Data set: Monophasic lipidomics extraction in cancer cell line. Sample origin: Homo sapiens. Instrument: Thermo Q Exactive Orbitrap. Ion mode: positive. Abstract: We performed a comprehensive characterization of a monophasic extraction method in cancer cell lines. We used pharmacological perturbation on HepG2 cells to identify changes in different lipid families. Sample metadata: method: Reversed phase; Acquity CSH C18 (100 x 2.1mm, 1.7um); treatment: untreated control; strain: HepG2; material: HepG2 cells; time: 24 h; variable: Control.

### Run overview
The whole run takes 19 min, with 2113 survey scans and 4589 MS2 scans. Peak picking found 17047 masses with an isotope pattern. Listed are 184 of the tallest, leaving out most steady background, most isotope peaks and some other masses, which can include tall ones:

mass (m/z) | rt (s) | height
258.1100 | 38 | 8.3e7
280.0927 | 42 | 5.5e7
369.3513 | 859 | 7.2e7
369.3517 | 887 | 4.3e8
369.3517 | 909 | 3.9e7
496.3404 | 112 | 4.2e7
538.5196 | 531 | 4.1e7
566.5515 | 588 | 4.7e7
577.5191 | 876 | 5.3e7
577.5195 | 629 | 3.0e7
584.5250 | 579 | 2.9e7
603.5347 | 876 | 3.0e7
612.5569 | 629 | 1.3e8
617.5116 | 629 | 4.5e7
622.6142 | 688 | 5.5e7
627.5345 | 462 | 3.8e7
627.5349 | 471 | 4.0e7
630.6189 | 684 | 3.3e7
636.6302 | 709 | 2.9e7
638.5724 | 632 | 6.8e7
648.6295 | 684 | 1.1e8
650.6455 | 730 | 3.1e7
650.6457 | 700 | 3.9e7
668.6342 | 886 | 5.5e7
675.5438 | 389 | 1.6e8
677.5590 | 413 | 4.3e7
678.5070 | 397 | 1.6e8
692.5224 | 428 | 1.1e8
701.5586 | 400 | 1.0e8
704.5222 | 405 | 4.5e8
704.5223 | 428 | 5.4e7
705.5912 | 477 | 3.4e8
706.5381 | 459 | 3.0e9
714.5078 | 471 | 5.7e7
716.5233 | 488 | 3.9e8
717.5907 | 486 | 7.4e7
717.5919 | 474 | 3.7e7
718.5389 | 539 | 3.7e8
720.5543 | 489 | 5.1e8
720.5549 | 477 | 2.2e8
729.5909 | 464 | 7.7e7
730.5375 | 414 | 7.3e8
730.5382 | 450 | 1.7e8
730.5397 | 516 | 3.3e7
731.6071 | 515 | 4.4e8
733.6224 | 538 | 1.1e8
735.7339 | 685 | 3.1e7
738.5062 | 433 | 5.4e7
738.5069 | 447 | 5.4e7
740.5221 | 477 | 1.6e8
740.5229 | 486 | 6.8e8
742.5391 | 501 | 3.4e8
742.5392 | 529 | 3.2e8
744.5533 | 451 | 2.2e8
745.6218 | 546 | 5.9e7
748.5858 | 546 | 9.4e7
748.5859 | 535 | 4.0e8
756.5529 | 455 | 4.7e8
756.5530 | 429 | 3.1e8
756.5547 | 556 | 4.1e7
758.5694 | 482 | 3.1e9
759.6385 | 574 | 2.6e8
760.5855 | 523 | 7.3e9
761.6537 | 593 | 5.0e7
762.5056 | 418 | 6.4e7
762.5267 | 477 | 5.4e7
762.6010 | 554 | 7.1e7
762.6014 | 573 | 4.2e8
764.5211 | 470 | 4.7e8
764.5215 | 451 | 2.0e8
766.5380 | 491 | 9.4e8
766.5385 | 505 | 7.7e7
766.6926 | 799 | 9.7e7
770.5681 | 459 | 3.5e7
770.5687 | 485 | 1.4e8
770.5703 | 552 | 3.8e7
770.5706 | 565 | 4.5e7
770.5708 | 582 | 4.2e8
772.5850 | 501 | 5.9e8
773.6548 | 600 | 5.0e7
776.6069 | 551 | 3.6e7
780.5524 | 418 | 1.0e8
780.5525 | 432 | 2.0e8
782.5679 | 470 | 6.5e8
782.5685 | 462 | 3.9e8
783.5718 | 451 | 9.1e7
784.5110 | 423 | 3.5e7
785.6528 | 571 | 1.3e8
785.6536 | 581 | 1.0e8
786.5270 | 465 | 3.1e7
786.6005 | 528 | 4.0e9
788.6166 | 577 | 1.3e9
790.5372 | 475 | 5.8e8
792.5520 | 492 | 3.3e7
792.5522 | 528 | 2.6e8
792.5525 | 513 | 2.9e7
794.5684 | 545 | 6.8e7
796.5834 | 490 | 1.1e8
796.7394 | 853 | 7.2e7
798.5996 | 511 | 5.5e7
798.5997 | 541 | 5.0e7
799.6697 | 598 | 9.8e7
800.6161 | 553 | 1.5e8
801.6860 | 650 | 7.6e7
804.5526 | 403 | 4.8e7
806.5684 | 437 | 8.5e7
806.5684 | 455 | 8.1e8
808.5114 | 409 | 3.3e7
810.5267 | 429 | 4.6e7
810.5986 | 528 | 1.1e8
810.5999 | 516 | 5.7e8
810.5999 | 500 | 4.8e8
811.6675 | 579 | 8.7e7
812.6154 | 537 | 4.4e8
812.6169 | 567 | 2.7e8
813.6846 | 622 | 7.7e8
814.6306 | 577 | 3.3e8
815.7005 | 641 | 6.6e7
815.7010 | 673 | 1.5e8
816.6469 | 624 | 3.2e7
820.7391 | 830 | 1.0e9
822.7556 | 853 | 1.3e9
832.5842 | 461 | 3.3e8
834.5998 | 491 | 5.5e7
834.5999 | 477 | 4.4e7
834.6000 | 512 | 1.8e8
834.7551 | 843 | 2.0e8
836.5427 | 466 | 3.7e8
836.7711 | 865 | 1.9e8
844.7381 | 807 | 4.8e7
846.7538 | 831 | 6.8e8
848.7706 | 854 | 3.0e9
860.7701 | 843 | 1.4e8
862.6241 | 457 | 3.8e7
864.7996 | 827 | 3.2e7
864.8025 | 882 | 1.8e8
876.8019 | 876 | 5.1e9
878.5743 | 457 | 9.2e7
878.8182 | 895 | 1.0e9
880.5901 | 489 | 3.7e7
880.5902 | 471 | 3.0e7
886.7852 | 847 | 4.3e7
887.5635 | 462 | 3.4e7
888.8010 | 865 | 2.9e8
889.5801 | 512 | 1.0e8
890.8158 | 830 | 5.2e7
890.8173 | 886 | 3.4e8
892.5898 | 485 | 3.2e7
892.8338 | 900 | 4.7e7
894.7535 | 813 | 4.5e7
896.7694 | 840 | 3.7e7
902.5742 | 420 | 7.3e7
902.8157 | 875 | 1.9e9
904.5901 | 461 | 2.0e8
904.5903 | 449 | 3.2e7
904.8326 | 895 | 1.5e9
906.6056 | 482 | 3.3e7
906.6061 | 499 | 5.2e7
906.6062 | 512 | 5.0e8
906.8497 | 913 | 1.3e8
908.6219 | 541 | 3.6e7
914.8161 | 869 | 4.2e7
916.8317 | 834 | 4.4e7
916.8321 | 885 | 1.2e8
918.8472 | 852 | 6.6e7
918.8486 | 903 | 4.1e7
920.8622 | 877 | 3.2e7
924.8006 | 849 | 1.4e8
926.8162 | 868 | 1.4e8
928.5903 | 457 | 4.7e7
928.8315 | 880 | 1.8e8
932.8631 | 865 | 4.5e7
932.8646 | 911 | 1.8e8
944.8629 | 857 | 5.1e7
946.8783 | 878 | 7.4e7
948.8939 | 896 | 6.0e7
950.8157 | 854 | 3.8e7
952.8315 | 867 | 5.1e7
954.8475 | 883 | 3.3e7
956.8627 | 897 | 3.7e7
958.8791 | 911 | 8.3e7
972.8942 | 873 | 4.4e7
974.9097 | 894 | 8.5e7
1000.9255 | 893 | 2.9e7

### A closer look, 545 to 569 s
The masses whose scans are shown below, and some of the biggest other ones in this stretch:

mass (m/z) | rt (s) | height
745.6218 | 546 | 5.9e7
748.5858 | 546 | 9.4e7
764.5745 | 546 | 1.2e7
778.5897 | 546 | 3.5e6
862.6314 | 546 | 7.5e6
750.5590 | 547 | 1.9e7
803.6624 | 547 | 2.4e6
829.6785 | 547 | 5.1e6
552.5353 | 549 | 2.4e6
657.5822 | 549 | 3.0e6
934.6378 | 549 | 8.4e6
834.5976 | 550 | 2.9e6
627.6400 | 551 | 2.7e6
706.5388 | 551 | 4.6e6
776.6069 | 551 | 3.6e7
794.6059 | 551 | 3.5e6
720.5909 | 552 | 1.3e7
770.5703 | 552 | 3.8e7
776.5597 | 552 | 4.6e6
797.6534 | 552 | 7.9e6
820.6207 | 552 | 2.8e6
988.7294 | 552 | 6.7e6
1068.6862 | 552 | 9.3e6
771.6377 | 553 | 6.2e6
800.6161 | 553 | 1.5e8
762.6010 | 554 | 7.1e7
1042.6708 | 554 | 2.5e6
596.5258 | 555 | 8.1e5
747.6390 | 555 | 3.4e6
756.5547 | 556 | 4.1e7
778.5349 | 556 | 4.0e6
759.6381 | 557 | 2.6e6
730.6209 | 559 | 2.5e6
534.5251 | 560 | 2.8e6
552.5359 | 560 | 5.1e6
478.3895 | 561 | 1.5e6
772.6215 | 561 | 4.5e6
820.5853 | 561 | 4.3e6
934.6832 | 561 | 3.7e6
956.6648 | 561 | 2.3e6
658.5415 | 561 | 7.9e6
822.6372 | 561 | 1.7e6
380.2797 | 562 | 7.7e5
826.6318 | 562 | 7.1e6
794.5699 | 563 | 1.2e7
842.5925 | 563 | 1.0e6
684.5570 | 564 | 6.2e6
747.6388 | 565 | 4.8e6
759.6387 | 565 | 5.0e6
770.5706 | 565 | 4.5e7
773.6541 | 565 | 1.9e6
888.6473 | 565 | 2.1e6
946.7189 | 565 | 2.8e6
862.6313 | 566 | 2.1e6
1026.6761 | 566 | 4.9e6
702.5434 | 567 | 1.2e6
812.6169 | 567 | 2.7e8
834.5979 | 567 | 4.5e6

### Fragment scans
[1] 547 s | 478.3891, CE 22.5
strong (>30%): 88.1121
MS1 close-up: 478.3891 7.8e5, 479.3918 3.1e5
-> Composition C29H52NO4+; not identified further. Confidence 0.97.
Annotated peaks:
m/z 88.1121 C5H14N+

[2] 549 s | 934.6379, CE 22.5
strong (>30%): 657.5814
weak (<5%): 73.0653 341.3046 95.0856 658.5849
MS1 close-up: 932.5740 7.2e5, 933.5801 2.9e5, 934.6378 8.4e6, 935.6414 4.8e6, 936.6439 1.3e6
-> Lipid: PI 40:3 (C49H89O13P, [M+NH4]+).
Annotated peaks:
m/z 657.5814 C43H77O4+
m/z 73.0653 C4H9O+

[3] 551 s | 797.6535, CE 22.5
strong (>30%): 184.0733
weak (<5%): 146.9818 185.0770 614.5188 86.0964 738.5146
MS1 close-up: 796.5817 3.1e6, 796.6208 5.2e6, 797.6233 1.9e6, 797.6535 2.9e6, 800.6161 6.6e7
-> Lipid SM 41:3;O2 (C46H89N2O6P, [M+H]+); chains and positions are not fixed. Confidence 0.97.
Annotated peaks:
m/z 184.0733 C5H15NO4P+

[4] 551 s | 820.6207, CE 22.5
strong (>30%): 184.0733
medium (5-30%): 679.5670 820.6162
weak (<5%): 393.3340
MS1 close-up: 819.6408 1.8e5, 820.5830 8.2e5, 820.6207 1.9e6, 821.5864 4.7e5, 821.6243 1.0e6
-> ether phosphatidylcholine; PC O-40:6; C48H86NO7P; [M+H]+.
Annotated peaks:
m/z 820.6162 C48H87NO7P+ precursor
m/z 393.3340 C25H45O3+
m/z 184.0733 C5H15NO4P+

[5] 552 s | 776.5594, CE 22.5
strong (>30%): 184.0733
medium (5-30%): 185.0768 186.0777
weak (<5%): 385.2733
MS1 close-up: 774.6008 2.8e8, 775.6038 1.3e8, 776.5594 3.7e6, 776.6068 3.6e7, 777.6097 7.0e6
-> Composition C45H79NO7P+; not identified further. Confidence 0.95. Class: Glycerophospholipids.
Annotated peaks:
m/z 184.0733 C5H15NO4P+

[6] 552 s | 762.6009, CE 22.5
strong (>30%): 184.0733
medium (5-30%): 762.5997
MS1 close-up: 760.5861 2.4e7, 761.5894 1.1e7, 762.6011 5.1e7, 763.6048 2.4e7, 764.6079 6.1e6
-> C42H85NO8P+; most likely C42H84NO8P as [M+H]+. No structure assigned. Confidence 1.00. Class: Glycerophospholipids.
Annotated peaks:
m/z 762.5997 C42H85NO8P+ precursor
m/z 184.0733 C5H15NO4P+

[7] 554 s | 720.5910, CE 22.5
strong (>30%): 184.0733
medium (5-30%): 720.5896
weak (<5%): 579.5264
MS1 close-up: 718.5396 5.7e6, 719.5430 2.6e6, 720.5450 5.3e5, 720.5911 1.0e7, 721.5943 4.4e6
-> Lipid PC O-32:0 (C40H82NO7P, [M+H]+); chains and positions are not fixed. Confidence 0.91.
Annotated peaks:
m/z 720.5896 C40H83NO7P+ precursor
m/z 184.0733 C5H15NO4P+

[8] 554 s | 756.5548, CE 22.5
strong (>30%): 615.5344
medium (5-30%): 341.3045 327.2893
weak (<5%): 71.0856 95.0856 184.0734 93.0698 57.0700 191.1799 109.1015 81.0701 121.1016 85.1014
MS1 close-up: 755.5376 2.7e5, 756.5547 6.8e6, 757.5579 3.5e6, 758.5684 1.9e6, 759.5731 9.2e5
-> PE 37:3, C42H78NO8P, [M+H]+; phosphatidylethanolamine by its class-specific fragments.
Annotated peaks:
m/z 615.5344 C40H71O4+
m/z 341.3045 C21H41O3+
m/z 327.2893 C20H39O3+

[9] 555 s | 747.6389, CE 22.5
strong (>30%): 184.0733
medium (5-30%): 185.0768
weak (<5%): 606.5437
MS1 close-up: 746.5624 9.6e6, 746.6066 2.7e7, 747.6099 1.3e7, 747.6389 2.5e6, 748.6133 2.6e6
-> C42H88N2O6P+; most likely C42H87N2O6P as [M+H]+. No structure assigned. Confidence 1.00. Class: Sphingolipids.
Annotated peaks:
m/z 184.0733 C5H15NO4P+

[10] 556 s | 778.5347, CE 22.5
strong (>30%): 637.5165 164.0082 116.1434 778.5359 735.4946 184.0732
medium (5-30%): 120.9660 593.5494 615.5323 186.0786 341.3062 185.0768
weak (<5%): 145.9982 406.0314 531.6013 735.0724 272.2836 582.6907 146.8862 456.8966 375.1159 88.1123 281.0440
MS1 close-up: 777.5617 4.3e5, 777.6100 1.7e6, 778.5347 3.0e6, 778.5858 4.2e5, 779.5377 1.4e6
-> Composition C42H78NNaO8P+; not identified further. Confidence 0.94. Class: Glycerophospholipids.
Annotated peaks:
m/z 778.5359 C42H78NNaO8P+ precursor
m/z 735.4946 C40H73NaO8P+ loss of C2H5N
m/z 637.5165 C40H70NaO4+
m/z 341.3062 C21H41O3+
m/z 164.0082 C2H8NNaO4P+
m/z 116.1434 C7H18N+

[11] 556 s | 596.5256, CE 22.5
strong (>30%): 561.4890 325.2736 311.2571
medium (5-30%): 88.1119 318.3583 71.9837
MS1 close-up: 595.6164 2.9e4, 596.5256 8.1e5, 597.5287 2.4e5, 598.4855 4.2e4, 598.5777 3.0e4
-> DG 16:1_17:1, C36H66O5, [M+NH4]+; diacylglycerol by its class-specific fragments.
Annotated peaks:
m/z 561.4890 C36H65O4+ loss of H2O + NH3
m/z 325.2736 C20H37O3+
m/z 311.2571 C19H35O3+
m/z 88.1119 C5H14N+

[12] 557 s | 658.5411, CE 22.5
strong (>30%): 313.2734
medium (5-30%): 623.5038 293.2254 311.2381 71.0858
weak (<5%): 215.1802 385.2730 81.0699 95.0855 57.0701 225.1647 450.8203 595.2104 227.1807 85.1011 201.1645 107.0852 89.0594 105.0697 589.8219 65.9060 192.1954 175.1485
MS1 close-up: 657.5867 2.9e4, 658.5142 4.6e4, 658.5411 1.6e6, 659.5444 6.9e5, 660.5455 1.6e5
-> Fragments are those of a diacylglycerol. Mass fits DG 16:0_22:6, C41H68O5, as [M+NH4]+.
Annotated peaks:
m/z 623.5038 C41H67O4+ loss of H2O + NH3
m/z 385.2730 C25H37O3+
m/z 313.2734 C19H37O3+
m/z 311.2381 C22H31O+
m/z 293.2254 C22H29+
m/z 215.1802 C16H23+
m/z 81.0699 C6H9+
m/z 71.0858 C5H11+

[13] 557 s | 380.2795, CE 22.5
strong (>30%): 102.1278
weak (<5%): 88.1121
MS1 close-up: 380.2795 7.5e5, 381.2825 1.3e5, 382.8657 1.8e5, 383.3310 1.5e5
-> Composition C22H38NO4+; not identified further. Confidence 0.92.
Annotated peaks:
m/z 102.1278 C6H16N+

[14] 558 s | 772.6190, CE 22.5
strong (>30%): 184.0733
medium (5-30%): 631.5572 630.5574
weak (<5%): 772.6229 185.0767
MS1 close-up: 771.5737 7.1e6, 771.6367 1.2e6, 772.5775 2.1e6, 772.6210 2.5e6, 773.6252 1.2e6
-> ether phosphatidylcholine; PC O-36:2; C44H86NO7P; [M+H]+. Only the total of carbons and double bonds is known.
Annotated peaks:
m/z 772.6229 C44H87NO7P+ precursor
m/z 630.5574 C37H77NO4P+
m/z 184.0733 C5H15NO4P+

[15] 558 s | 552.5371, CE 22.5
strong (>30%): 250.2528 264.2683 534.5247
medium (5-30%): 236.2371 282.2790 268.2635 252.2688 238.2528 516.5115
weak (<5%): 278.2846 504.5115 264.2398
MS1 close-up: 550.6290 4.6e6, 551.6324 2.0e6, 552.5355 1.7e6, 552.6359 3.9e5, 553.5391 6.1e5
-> Lipid: Cer 35:1;O2 (C35H69NO3, [M+H]+). Sum composition; the individual chains are not resolved.
Annotated peaks:
m/z 534.5247 C35H68NO2+ loss of H2O
m/z 516.5115 C35H66NO+ loss of 2 H2O
m/z 282.2790 C18H36NO+
m/z 268.2635 C17H34NO+
m/z 264.2683 C18H34N+
m/z 252.2688 C17H34N+
m/z 250.2528 C17H32N+
m/z 238.2528 C16H32N+
m/z 236.2371 C16H30N+

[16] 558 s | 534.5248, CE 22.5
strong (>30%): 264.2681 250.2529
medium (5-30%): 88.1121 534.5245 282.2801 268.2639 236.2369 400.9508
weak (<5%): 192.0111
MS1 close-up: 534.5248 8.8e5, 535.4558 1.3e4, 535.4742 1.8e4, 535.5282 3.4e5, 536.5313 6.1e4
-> Appears at about the same time as scan 15, and the two masses fit one molecule, C35H69NO3, as [M+H]+ there and [M+H-H2O]+ here. The ion is then C35H68NO2+.
Annotated peaks:
m/z 534.5245 C35H68NO2+ precursor
m/z 282.2801 C18H36NO+
m/z 268.2639 C17H34NO+
m/z 264.2681 C18H34N+
m/z 250.2529 C17H32N+
m/z 236.2369 C16H30N+
m/z 88.1121 C5H14N+

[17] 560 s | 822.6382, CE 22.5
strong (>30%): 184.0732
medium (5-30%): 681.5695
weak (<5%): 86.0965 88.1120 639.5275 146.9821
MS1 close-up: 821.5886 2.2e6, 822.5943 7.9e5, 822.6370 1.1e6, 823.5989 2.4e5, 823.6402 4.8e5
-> Lipid PC O-40:5 (C48H88NO7P, [M+H]+); chains and positions are not fixed. Confidence 0.99.
Annotated peaks:
m/z 184.0732 C5H15NO4P+

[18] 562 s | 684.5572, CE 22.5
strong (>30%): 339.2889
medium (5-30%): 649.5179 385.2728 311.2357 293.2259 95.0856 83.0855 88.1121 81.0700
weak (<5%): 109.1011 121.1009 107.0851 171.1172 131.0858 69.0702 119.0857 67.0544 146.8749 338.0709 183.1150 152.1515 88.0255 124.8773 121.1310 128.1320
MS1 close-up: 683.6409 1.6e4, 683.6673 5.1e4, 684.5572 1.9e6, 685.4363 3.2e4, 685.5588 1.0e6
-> Level 3: DG 18:1_22:6 | C43H70O5 | [M+NH4]+. Chain lengths come from the fragments; sn-positions and double-bond positions are open.
Annotated peaks:
m/z 649.5179 C43H69O4+ loss of H2O + NH3
m/z 385.2728 C25H37O3+
m/z 339.2889 C21H39O3+
m/z 311.2357 C22H31O+
m/z 293.2259 C22H29+
m/z 171.1172 C13H15+
m/z 131.0858 C10H11+
m/z 121.1009 C9H13+
m/z 109.1011 C8H13+
m/z 107.0851 C8H11+
m/z 95.0856 C7H11+
m/z 88.1121 C5H14N+
m/z 83.0855 C6H11+
m/z 81.0700 C6H9+
m/z 69.0702 C5H9+

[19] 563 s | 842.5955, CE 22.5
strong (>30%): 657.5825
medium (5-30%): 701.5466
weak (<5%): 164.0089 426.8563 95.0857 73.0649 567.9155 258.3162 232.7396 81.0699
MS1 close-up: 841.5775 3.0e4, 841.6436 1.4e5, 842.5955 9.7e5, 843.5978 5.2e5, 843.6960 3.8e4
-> PS 40:3, C46H84NO10P, [M+H]+; phosphatidylserine by its class-specific fragments.
Annotated peaks:
m/z 701.5466 C40H78O7P+
m/z 657.5825 C43H77O4+

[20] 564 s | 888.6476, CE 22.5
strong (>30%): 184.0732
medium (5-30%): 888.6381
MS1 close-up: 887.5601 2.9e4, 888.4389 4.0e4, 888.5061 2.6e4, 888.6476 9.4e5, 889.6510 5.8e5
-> [M+H]+ of PC 44:7, C52H90NO8P (rule-based lipid annotation).
Annotated peaks:
m/z 888.6381 C52H91NO8P+ precursor
m/z 184.0732 C5H15NO4P+

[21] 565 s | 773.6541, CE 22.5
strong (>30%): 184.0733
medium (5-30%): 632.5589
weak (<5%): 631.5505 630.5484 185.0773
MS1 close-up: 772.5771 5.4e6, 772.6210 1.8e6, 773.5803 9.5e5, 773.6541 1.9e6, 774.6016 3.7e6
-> SM 39:1;O2, C44H89N2O6P, [M+H]+; sphingomyelin by its class-specific fragments.
Annotated peaks:
m/z 184.0733 C5H15NO4P+

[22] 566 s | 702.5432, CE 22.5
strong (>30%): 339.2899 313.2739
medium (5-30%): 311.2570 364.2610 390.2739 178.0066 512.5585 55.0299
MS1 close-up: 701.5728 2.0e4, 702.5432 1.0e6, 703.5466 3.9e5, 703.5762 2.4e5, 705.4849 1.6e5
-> Composition C39H77NO7P+; not identified further. Confidence 1.00. Class: Glycerophospholipids.
Annotated peaks:
m/z 364.2610 C18H39NO4P+
m/z 339.2899 C21H39O3+
m/z 313.2739 C19H37O3+
m/z 311.2570 C19H35O3+

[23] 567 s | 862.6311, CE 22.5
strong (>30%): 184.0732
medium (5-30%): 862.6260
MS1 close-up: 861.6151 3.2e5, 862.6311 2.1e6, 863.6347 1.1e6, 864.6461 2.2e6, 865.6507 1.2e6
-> Lipid: PC 42:6 (C50H88NO8P, [M+H]+).
Annotated peaks:
m/z 862.6260 C50H89NO8P+ precursor
m/z 184.0732 C5H15NO4P+

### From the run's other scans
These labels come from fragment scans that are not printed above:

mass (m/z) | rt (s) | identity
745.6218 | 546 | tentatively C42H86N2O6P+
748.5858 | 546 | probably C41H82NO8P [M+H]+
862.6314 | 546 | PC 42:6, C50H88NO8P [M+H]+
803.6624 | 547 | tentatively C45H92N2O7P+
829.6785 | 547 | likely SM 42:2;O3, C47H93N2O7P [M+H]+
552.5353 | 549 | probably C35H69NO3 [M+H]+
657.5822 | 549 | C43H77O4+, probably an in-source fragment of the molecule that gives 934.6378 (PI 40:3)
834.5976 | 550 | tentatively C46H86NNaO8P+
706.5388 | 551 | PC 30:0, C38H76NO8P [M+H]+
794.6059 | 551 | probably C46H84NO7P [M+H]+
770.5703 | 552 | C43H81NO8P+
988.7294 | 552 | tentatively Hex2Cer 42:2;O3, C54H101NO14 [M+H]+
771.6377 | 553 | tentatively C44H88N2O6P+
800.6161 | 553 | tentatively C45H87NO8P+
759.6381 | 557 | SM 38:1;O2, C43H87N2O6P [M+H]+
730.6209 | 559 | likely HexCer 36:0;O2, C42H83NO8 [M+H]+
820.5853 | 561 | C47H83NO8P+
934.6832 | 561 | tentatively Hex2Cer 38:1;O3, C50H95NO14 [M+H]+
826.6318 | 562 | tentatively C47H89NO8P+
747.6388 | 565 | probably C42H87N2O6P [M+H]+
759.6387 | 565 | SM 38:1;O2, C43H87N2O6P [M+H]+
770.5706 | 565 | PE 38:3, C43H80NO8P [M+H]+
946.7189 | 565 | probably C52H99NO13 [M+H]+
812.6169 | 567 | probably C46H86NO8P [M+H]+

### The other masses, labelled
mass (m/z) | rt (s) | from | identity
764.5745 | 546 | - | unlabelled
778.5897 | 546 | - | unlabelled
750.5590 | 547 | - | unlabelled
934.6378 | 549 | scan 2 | PI 40:3, C49H89O13P [M+NH4]+
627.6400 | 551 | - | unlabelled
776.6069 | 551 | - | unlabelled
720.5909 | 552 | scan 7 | PC O-32:0, C40H82NO7P [M+H]+
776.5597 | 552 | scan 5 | C45H79NO7P+
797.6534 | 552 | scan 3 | SM 41:3;O2, C46H89N2O6P [M+H]+
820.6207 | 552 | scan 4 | PC O-40:6, C48H86NO7P [M+H]+
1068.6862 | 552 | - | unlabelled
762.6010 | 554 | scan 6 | probably C42H84NO8P [M+H]+
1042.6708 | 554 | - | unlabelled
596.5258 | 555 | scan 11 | DG 16:1_17:1, C36H66O5 [M+NH4]+
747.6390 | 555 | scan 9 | probably C42H87N2O6P [M+H]+
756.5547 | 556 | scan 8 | PE 37:3, C42H78NO8P [M+H]+
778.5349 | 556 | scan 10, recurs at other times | C42H78NNaO8P+ (perhaps background, or a peak's tail)
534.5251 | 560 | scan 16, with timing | probably [M+H-H2O]+ of the molecule that gives 552.5359 (Cer 35:1;O2)
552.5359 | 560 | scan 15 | Cer 35:1;O2, C35H69NO3 [M+H]+
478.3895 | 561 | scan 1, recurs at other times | C29H52NO4+ (perhaps background, or a peak's tail)
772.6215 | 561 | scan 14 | PC O-36:2, C44H86NO7P [M+H]+
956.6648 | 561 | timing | probably [M+Na]+ of the molecule that gives 934.6832 (tentatively Hex2Cer 38:1;O3)
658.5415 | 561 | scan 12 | DG 16:0_22:6, C41H68O5 [M+NH4]+
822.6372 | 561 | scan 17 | PC O-40:5, C48H88NO7P [M+H]+
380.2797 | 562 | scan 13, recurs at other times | C22H38NO4+ (perhaps background, or a peak's tail)
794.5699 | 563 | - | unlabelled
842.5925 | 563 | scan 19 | PS 40:3, C46H84NO10P [M+H]+
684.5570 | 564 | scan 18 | DG 18:1_22:6, C43H70O5 [M+NH4]+
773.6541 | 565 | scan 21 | SM 39:1;O2, C44H89N2O6P [M+H]+
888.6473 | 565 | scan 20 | PC 44:7, C52H90NO8P [M+H]+
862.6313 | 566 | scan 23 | PC 42:6, C50H88NO8P [M+H]+
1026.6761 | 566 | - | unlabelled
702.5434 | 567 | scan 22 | C39H77NO7P+
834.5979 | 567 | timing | probably [M+Na]+ of the molecule that gives 812.6169 (C46H86NO8P)

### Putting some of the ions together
- At 549 s, 2 masses probably come from one molecule, PI 40:3 (C49H89O13P): 934.6378 [M+NH4]+ and 657.5822 fragment.
- At 560 s, 2 masses probably come from one molecule, Cer 35:1;O2 (C35H69NO3): 552.5359 [M+H]+ and 534.5251 [M+H-H2O]+.
- At 561 s, 2 masses probably come from one molecule, tentatively Hex2Cer 38:1;O3 (C50H95NO14): 934.6832 [M+H]+ and 956.6648 [M+Na]+.
- At 567 s, 2 masses probably come from one molecule, C46H86NO8P: 812.6169 [M+H]+ and 834.5979 [M+Na]+.